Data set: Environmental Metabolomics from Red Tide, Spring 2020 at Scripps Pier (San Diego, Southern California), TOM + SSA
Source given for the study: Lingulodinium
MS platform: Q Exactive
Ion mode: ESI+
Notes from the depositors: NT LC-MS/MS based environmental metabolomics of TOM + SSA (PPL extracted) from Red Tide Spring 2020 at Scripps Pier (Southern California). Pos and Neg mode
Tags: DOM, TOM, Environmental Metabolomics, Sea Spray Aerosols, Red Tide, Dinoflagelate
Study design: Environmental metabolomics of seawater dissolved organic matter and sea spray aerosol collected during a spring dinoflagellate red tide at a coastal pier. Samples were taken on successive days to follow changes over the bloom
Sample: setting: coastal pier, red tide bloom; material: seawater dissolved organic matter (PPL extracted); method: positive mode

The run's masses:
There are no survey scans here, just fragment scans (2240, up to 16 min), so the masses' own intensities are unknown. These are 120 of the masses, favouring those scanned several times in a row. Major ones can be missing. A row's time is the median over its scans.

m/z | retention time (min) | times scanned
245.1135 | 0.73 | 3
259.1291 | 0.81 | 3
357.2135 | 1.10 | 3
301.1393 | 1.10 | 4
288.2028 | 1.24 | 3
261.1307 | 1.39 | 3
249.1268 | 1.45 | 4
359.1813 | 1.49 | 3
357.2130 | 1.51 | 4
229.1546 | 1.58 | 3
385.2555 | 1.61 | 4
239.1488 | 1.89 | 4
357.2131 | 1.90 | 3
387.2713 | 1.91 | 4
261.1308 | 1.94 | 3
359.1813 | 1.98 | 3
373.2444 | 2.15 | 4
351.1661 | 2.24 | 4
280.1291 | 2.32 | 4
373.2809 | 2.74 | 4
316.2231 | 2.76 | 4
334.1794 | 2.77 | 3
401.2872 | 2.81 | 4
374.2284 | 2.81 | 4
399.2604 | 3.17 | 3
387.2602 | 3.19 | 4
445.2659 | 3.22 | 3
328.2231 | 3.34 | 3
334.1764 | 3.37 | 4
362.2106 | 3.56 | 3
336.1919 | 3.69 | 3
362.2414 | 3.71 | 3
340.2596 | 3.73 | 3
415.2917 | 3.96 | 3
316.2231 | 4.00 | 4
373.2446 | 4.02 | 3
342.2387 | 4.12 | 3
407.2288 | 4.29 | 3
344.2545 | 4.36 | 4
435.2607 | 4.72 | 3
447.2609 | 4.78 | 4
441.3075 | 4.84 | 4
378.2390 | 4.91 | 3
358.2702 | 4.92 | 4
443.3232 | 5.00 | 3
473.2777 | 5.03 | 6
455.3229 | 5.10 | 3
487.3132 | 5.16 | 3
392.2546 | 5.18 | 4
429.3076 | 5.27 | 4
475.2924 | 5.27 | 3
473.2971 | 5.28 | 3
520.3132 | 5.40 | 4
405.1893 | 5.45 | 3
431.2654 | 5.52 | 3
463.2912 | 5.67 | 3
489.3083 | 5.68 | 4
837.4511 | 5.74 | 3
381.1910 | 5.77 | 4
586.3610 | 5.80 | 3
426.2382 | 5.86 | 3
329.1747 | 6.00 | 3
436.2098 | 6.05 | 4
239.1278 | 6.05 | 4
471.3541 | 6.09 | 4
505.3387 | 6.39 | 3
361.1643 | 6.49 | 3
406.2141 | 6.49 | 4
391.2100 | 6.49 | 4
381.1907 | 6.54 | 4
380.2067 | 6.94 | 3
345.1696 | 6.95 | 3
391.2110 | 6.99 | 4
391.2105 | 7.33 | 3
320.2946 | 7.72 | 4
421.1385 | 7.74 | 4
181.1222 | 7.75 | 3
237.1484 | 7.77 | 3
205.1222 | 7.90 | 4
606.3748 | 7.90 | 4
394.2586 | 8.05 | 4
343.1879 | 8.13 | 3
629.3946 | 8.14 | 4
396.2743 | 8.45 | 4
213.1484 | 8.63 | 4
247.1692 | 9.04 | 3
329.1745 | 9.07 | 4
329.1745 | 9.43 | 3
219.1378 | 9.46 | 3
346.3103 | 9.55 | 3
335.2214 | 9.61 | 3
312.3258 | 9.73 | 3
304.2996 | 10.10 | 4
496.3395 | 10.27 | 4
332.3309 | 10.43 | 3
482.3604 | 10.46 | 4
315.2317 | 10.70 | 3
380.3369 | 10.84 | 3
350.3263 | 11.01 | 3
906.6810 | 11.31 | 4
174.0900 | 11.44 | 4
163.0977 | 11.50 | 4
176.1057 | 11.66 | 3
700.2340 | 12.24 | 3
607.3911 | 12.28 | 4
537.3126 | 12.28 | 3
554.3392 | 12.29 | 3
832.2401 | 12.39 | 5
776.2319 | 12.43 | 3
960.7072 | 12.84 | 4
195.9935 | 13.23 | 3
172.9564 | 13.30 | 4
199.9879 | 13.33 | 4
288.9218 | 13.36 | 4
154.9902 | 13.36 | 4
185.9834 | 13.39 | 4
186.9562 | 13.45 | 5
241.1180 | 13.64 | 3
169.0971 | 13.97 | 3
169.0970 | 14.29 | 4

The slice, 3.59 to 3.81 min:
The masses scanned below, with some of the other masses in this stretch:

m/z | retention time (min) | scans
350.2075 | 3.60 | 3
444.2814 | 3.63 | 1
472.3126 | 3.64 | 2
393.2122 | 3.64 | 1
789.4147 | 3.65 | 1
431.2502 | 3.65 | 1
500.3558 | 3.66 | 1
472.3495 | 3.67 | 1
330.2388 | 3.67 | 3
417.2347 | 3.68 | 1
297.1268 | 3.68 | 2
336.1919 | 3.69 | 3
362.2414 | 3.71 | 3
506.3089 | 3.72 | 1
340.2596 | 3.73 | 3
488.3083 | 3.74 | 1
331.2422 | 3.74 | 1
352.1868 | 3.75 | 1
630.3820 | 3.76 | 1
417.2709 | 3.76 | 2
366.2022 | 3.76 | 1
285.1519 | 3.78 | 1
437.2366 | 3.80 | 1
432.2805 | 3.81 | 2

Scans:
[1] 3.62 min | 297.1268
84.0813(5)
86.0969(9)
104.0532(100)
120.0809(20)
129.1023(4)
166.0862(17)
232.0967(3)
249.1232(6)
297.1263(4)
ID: Tentative: H-Met-Phe-OH (C14H20N2O3S, [M+H]+), CSCCC(N)C(=O)NC(Cc1ccccc1)C(=O)O, or a close isomer. Compound class: Organic acids and derivatives / Carboxylic acids and derivatives.
Fragment ions:
  84.0813 C5H10N+
  86.0969 C5H12N+
  104.0532 C4H10NS+
  166.0862 C9H12NO2+
  232.0967 C13H14NO3+
  249.1232 C13H17N2O3+ (CH4S lost)
  297.1263 precursor

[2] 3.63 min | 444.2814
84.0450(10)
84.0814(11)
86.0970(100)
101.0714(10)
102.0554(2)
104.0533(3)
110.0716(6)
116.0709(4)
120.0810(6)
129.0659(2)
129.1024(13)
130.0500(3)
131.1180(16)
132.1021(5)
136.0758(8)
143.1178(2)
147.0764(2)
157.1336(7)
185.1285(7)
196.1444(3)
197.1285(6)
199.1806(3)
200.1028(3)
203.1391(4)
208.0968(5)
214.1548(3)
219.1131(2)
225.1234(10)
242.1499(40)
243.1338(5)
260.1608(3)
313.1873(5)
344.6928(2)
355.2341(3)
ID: Ion C20H38N5O6+, likely [M+H]+ of C20H37N5O6; structure open. (p = 0.92).
Fragment ions:
  84.0450 C4H6NO+
  84.0814 C5H10N+
  86.0970 C5H12N+
  101.0714 C4H9N2O+
  110.0716 C5H8N3+
  131.1180 C6H15N2O+
  132.1021 C6H14NO2+
  136.0758 C8H10NO+
  157.1336 C8H17N2O+
  185.1285 C9H17N2O2+
  197.1285 C10H17N2O2+
  203.1391 C9H19N2O3+
  208.0968 C11H14NO3+
  225.1234 C11H17N2O3+
  242.1499 C11H20N3O3+
  243.1338 C11H19N2O4+
  313.1873 C14H25N4O4+

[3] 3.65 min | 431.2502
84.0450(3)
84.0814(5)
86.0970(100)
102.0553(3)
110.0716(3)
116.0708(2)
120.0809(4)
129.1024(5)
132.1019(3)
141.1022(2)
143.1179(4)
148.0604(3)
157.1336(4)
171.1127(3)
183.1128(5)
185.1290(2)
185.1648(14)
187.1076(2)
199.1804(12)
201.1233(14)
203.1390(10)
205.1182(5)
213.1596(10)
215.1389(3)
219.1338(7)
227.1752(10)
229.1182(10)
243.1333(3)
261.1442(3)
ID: Ion C19H35N4O7+, likely [M+H]+ of C19H34N4O7; structure open. (p = 0.88). Likely class: Polypeptides. A better scan would help confirm this.
Fragment ions:
  84.0814 C5H10N+
  86.0970 C5H12N+
  143.1179 C7H15N2O+
  157.1336 C8H17N2O+
  183.1128 C9H15N2O2+
  185.1648 C10H21N2O+
  199.1804 C11H23N2O+
  201.1233 C9H17N2O3+
  203.1390 C9H19N2O3+
  205.1182 C8H17N2O4+
  213.1596 C11H21N2O2+
  219.1338 C9H19N2O4+
  227.1752 C12H23N2O2+
  229.1182 C10H17N2O4+

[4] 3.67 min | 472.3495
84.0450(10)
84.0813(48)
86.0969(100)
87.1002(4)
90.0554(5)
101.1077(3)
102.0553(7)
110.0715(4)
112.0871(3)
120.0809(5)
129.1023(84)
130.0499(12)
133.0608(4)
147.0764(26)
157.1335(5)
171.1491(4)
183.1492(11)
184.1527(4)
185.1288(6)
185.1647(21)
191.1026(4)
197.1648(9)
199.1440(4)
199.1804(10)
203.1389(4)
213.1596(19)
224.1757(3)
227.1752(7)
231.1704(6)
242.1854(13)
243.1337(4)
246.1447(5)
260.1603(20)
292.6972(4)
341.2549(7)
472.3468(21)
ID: Ion C23H46N5O5+, likely [M+H]+ of C23H45N5O5; structure open. (p = 0.94).
Fragment ions:
  84.0450 C4H6NO+
  84.0813 C5H10N+
  86.0969 C5H12N+
  90.0554 C3H8NO2+
  102.0553 C4H8NO2+
  130.0499 C5H8NO3+
  147.0764 C5H11N2O3+
  157.1335 C8H17N2O+
  183.1492 C10H19N2O+
  185.1288 C9H17N2O2+
  185.1647 C10H21N2O+
  191.1026 C7H15N2O4+
  197.1648 C11H21N2O+
  199.1804 C11H23N2O+
  203.1389 C9H19N2O3+
  213.1596 C11H21N2O2+
  227.1752 C12H23N2O2+
  231.1704 C11H23N2O3+
  246.1447 C10H20N3O4+
  260.1603 C11H22N3O4+
  341.2549 C17H33N4O3+
  472.3468 precursor

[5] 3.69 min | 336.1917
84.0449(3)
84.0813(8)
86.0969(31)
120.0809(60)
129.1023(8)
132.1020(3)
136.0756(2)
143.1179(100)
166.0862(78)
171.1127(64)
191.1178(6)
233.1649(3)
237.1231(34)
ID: Ion C17H26N3O4+, likely [M+H]+ of C17H25N3O4; structure open. (p = 0.99).
Candidates for C17H25N3O4 [M+H]+, with the chance of each:
  0.20 Gly-Leu-Phe, CC(C)CC(NC(=O)CN)C(=O)NC(Cc1ccccc1)C(=O)O
  0.05 Leu-Gly-Phe, CC(C)CC(N)C(=O)NCC(=O)NC(Cc1ccccc1)C(=O)O
  0.04 Val-Ala-Phe, CC(NC(=O)C(N)C(C)C)C(=O)NC(Cc1ccccc1)C(=O)O
  0.71 none of these
Fragment ions:
  84.0813 C5H10N+
  86.0969 C5H12N+
  143.1179 C7H15N2O+
  166.0862 C9H12NO2+
  171.1127 C8H15N2O2+
  191.1178 C11H15N2O+
  237.1231 C12H17N2O3+ (C5H9NO lost)

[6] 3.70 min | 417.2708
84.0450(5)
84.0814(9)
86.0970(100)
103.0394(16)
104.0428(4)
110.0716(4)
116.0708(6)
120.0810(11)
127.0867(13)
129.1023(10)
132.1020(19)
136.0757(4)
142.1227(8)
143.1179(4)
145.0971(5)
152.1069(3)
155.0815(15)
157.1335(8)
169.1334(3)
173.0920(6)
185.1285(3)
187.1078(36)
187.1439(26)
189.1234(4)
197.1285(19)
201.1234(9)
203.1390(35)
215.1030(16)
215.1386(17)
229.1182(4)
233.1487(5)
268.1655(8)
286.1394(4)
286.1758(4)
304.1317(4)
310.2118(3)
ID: Ion C19H37N4O6+, likely [M+H]+ of C19H36N4O6; structure open. (p = 0.75).
Fragment ions:
  84.0450 C4H6NO+
  84.0814 C5H10N+
  86.0970 C5H12N+
  103.0394 C4H7O3+
  110.0716 C5H8N3+
  116.0708 C5H10NO2+
  127.0867 C6H11N2O+
  132.1020 C6H14NO2+
  136.0757 C8H10NO+
  142.1227 C8H16NO+
  145.0971 C6H13N2O2+
  155.0815 C7H11N2O2+
  157.1335 C8H17N2O+
  173.0920 C7H13N2O3+
  187.1078 C8H15N2O3+
  187.1439 C9H19N2O2+
  197.1285 C10H17N2O2+
  201.1234 C9H17N2O3+
  203.1390 C9H19N2O3+
  215.1030 C9H15N2O4+
  215.1386 C10H19N2O3+
  229.1182 C10H17N2O4+
  268.1655 C13H22N3O3+
  286.1394 C12H20N3O5+
  286.1758 C13H24N3O4+

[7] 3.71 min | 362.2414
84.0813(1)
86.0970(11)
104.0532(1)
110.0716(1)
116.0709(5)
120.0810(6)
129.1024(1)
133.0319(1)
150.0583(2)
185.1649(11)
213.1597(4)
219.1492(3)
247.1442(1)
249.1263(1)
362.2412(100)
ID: Best ion formula, uncertain: C18H33N3NaO3+. This ion alone may not settle the call. (p = 0.80).
Fragment ions:
  84.0813 C5H10N+
  86.0970 C5H12N+
  110.0716 C5H8N3+
  116.0709 C5H10NO2+
  185.1649 C10H21N2O+
  213.1597 C11H21N2O2+
  219.1492 C13H19N2O+
  362.2412 precursor

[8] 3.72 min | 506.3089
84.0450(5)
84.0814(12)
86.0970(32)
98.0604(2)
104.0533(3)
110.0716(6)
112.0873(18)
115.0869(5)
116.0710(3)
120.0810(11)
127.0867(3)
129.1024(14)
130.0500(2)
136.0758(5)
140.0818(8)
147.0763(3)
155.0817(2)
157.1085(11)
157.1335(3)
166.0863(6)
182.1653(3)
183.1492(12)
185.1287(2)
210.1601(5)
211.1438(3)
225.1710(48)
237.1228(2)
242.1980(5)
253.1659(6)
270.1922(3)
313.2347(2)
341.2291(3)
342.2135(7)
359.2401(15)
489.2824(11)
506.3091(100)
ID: Ranked ion formulas (unconfirmed): C24H40N7O5+, score 0.11. Losses from the precursor: NH3 to 489.2824. By mass alone: 157.1335 C8H17N2O+, 157.1085 C6H13N4O+, 155.0817 C7H11N2O2+, 147.0763 C5H11N2O3+, 140.0818 C6H10N3O+, 136.0758 C8H10NO+, 130.0500 C5H8NO3+, 127.0867 C6H11N2O+, 116.0710 C5H10NO2+, 115.0869 C5H11N2O+, 112.0873 C5H10N3+, 110.0716 C5H8N3+, 86.0970 C5H12N+, 84.0814 C5H10N+, 84.0450 C4H6NO+. Commonly read as 86.0970 (leucine or isoleucine immonium), 84.0814 (lysine or pipecolate immonium), though other structures fit.

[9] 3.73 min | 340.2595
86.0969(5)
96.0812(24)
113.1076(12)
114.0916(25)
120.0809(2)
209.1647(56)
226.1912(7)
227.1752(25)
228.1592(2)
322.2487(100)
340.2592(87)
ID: Likely O=C1CCCCCNC(=O)CCCCCNC(=O)CCCCCN1 (C18H33N3O3, [M+H]+). (p = 0.75).
Candidates for C18H33N3O3 [M+H]+, with the chance of each:
  0.75 O=C1CCCCCNC(=O)CCCCCNC(=O)CCCCCN1
  0.25 none of these
Fragment ions:
  86.0969 C5H12N+
  96.0812 C6H10N+
  113.1076 C6H13N2+
  114.0916 C6H12NO+
  209.1647 C12H21N2O+
  226.1912 C12H24N3O+
  227.1752 C12H23N2O2+
  322.2487 C18H32N3O2+ (H2O lost)
  340.2592 precursor

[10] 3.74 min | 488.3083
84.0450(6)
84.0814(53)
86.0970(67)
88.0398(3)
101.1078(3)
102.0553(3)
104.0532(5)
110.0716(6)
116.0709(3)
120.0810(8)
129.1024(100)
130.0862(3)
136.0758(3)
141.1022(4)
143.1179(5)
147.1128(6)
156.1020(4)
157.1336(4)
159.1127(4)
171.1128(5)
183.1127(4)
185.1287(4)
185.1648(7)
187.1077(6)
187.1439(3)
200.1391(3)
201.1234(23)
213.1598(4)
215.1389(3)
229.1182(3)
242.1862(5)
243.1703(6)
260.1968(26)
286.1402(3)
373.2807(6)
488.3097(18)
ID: Ion C22H42N5O7+, likely [M+H]+ of C22H41N5O7; structure open. (p = 0.96).
Fragment ions:
  84.0450 C4H6NO+
  84.0814 C5H10N+
  86.0970 C5H12N+
  110.0716 C5H8N3+
  141.1022 C7H13N2O+
  143.1179 C7H15N2O+
  147.1128 C6H15N2O2+
  157.1336 C8H17N2O+
  159.1127 C7H15N2O2+
  171.1128 C8H15N2O2+
  185.1648 C10H21N2O+
  187.1077 C8H15N2O3+
  201.1234 C9H17N2O3+
  213.1598 C11H21N2O2+
  242.1862 C12H24N3O2+
  243.1703 C12H23N2O3+
  260.1968 C12H26N3O3+
  373.2807 C18H37N4O4+
  488.3097 precursor

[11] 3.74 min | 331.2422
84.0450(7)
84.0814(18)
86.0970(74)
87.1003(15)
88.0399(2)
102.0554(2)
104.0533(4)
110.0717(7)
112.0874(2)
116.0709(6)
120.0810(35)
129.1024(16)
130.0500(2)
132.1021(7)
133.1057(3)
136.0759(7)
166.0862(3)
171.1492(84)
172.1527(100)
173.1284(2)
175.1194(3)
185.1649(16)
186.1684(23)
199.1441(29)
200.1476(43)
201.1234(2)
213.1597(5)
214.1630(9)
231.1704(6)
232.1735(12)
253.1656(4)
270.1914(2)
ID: By mass alone: 171.1492 C9H19N2O+, 132.1021 C6H14NO2+, 116.0709 C5H10NO2+, 110.0717 C5H8N3+, 86.0970 C5H12N+, 84.0814 C5H10N+, 84.0450 C4H6NO+. Commonly read as 86.0970 (leucine or isoleucine immonium), 84.0814 (lysine or pipecolate immonium), though other structures fit.

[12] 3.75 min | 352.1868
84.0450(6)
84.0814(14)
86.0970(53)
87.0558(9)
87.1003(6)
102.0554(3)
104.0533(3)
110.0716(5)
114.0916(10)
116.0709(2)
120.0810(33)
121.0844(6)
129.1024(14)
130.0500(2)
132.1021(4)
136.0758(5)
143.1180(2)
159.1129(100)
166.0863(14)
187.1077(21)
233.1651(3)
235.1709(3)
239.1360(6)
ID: Ion C17H26N3O5+, likely [M+H]+ of C17H25N3O5; structure open. (p = 0.96). Likely class: Polypeptides.
Candidates for C17H25N3O5 [M+H]+, with the chance of each:
  0.24 Ser-Val-Phe, CC(C)C(NC(=O)C(N)CO)C(=O)NC(Cc1ccccc1)C(=O)O
  0.04 Val-Ser-Phe, CC(C)C(N)C(=O)NC(CO)C(=O)NC(Cc1ccccc1)C(=O)O
  0.72 none of these
Fragment ions:
  84.0450 C4H6NO+
  84.0814 C5H10N+
  86.0970 C5H12N+
  87.0558 C3H7N2O+
  110.0716 C5H8N3+
  114.0916 C6H12NO+
  136.0758 C8H10NO+
  159.1129 C7H15N2O2+
  166.0863 C9H12NO2+
  187.1077 C8H15N2O3+

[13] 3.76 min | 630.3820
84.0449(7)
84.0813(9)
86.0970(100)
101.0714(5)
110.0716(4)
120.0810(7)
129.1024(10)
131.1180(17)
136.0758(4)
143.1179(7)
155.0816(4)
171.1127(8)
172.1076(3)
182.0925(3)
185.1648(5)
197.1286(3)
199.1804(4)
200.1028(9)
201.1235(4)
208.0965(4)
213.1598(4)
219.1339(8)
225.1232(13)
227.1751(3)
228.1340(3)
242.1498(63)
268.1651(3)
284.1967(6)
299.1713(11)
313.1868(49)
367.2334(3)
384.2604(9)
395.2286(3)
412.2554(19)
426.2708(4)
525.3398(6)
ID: Ion C28H52N7O9+, likely [M+H]+ of C28H51N7O9; structure open. (p = 1.00). Likely class: Polypeptides.
Fragment ions:
  84.0449 C4H6NO+
  84.0813 C5H10N+
  86.0970 C5H12N+
  101.0714 C4H9N2O+
  131.1180 C6H15N2O+
  136.0758 C8H10NO+
  143.1179 C7H15N2O+
  171.1127 C8H15N2O2+
  185.1648 C10H21N2O+
  199.1804 C11H23N2O+
  200.1028 C8H14N3O3+
  208.0965 C11H14NO3+
  219.1339 C9H19N2O4+
  225.1232 C11H17N2O3+
  242.1498 C11H20N3O3+
  284.1967 C14H26N3O3+
  525.3398 C25H45N6O6+

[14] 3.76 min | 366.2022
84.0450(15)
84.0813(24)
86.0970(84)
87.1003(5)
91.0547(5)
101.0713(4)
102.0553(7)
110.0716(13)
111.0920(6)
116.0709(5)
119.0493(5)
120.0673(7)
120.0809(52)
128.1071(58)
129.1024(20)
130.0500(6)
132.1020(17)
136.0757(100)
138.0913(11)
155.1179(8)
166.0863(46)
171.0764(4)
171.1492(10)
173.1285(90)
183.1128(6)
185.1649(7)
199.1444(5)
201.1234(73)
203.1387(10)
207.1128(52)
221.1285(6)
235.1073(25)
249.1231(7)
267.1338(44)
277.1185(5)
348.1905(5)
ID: [M+H]+ of C18H27N3O5; a weak lead is Thr-Val-Phe, CC(C)C(NC(=O)C(N)C(C)O)C(=O)NC(Cc1ccccc1)C(=O)O or something close to it. (p = 0.55). Likely class: Polypeptides.
Fragment ions:
  84.0450 C4H6NO+
  84.0813 C5H10N+
  86.0970 C5H12N+
  91.0547 C7H7+
  101.0713 C4H9N2O+
  102.0553 C4H8NO2+
  110.0716 C5H8N3+
  111.0920 C6H11N2+
  116.0709 C5H10NO2+
  119.0493 C8H7O+
  128.1071 C7H14NO+
  130.0500 C5H8NO3+
  132.1020 C6H14NO2+
  136.0757 C8H10NO+
  138.0913 C8H12NO+
  155.1179 C8H15N2O+
  166.0863 C9H12NO2+
  171.0764 C7H11N2O3+
  171.1492 C9H19N2O+
  173.1285 C8H17N2O2+
  183.1128 C9H15N2O2+
  185.1649 C10H21N2O+
  199.1444 C10H19N2O2+
  201.1234 C9H17N2O3+
  203.1387 C9H19N2O3+
  207.1128 C11H15N2O2+
  221.1285 C12H17N2O2+
  235.1073 C12H15N2O3+
  249.1231 C13H17N2O3+
  267.1338 C13H19N2O4+ (C5H9NO lost)
  277.1185 C14H17N2O4+ (C4H11NO lost)

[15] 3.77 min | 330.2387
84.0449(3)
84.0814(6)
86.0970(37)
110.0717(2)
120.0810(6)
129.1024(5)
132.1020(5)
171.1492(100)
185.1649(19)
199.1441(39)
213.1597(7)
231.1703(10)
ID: Ion C16H32N3O4+, likely [M+H]+ of C16H31N3O4; structure open. (p = 0.99).
Candidates for C16H31N3O4 [M+H]+, with the chance of each:
  0.25 Val-Val-Ile, CCC(C)C(NC(=O)C(NC(=O)C(N)C(C)C)C(C)C)C(=O)O
  0.16 Val-Val-Leu, CC(C)CC(NC(=O)C(NC(=O)C(N)C(C)C)C(C)C)C(=O)O
  0.59 none of these
Fragment ions:
  84.0814 C5H10N+
  86.0970 C5H12N+
  132.1020 C6H14NO2+
  171.1492 C9H19N2O+
  185.1649 C10H21N2O+
  199.1441 C10H19N2O2+
  213.1597 C11H21N2O2+
  231.1703 C11H23N2O3+ (C5H9NO lost)

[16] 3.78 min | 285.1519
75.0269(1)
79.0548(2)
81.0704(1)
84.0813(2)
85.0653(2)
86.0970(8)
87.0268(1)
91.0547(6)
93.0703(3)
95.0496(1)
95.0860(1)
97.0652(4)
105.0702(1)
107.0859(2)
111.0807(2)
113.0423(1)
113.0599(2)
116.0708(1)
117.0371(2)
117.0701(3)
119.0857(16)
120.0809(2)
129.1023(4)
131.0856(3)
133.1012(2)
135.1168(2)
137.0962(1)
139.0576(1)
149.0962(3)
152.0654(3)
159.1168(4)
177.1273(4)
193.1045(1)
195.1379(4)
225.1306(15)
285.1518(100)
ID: Losses from the precursor: C2H4O2 to 225.1306. By mass alone: 149.0962 C10H13O+, 137.0962 C9H13O+, 135.1168 C10H15+, 133.1012 C10H13+, 119.0857 C9H11+, 116.0708 C5H10NO2+, 113.0599 C6H9O2+, 111.0807 C7H11O+, 107.0859 C8H11+, 105.0702 C8H9+, 97.0652 C6H9O+, 95.0860 C7H11+, 95.0496 C6H7O+, 93.0703 C7H9+, 91.0547 C7H7+, 86.0970 C5H12N+, 85.0653 C5H9O+, 84.0813 C5H10N+, 81.0704 C6H9+, 79.0548 C6H7+. Commonly read as 91.0547 (benzyl or tropylium), 86.0970 (leucine or isoleucine immonium), though other structures fit.

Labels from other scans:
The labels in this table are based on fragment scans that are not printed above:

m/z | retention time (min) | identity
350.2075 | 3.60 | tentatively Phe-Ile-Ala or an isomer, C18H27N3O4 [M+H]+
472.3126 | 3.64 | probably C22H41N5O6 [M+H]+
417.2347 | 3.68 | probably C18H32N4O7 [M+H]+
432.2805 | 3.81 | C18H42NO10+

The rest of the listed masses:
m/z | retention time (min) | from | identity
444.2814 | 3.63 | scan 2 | probably C20H37N5O6 [M+H]+
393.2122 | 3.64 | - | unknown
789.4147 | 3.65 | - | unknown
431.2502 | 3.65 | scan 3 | probably C19H34N4O7 [M+H]+
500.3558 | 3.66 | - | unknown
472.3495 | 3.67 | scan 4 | probably C23H45N5O5 [M+H]+
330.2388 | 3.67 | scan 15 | probably C16H31N3O4 [M+H]+
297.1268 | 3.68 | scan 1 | tentatively H-Met-Phe-OH or an isomer, C14H20N2O3S [M+H]+
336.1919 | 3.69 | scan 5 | probably C17H25N3O4 [M+H]+
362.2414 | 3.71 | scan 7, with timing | probably [M+Na]+ of the molecule that gives 340.2596 (likely O=C1CCCCCNC(=O)CCCCCNC(=O)CCCCCN1), usually a lab contaminant
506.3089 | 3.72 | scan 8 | unknown
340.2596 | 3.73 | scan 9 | likely O=C1CCCCCNC(=O)CCCCCNC(=O)CCCCCN1, C18H33N3O3 [M+H]+, usually a lab contaminant
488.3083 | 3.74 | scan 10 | probably C22H41N5O7 [M+H]+
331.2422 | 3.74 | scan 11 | unknown
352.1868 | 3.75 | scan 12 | probably C17H25N3O5 [M+H]+
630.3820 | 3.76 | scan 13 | probably C28H51N7O9 [M+H]+
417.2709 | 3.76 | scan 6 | probably C19H36N4O6 [M+H]+
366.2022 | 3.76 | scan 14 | tentatively Thr-Val-Phe or an isomer, C18H27N3O5 [M+H]+
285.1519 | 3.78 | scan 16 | unknown
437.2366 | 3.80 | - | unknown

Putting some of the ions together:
- At 3.73 min, 2 masses probably come from one molecule, likely O=C1CCCCCNC(=O)CCCCCNC(=O)CCCCCN1 (C18H33N3O3), usually a lab contaminant: 340.2596 [M+H]+ and 362.2414 [M+Na]+.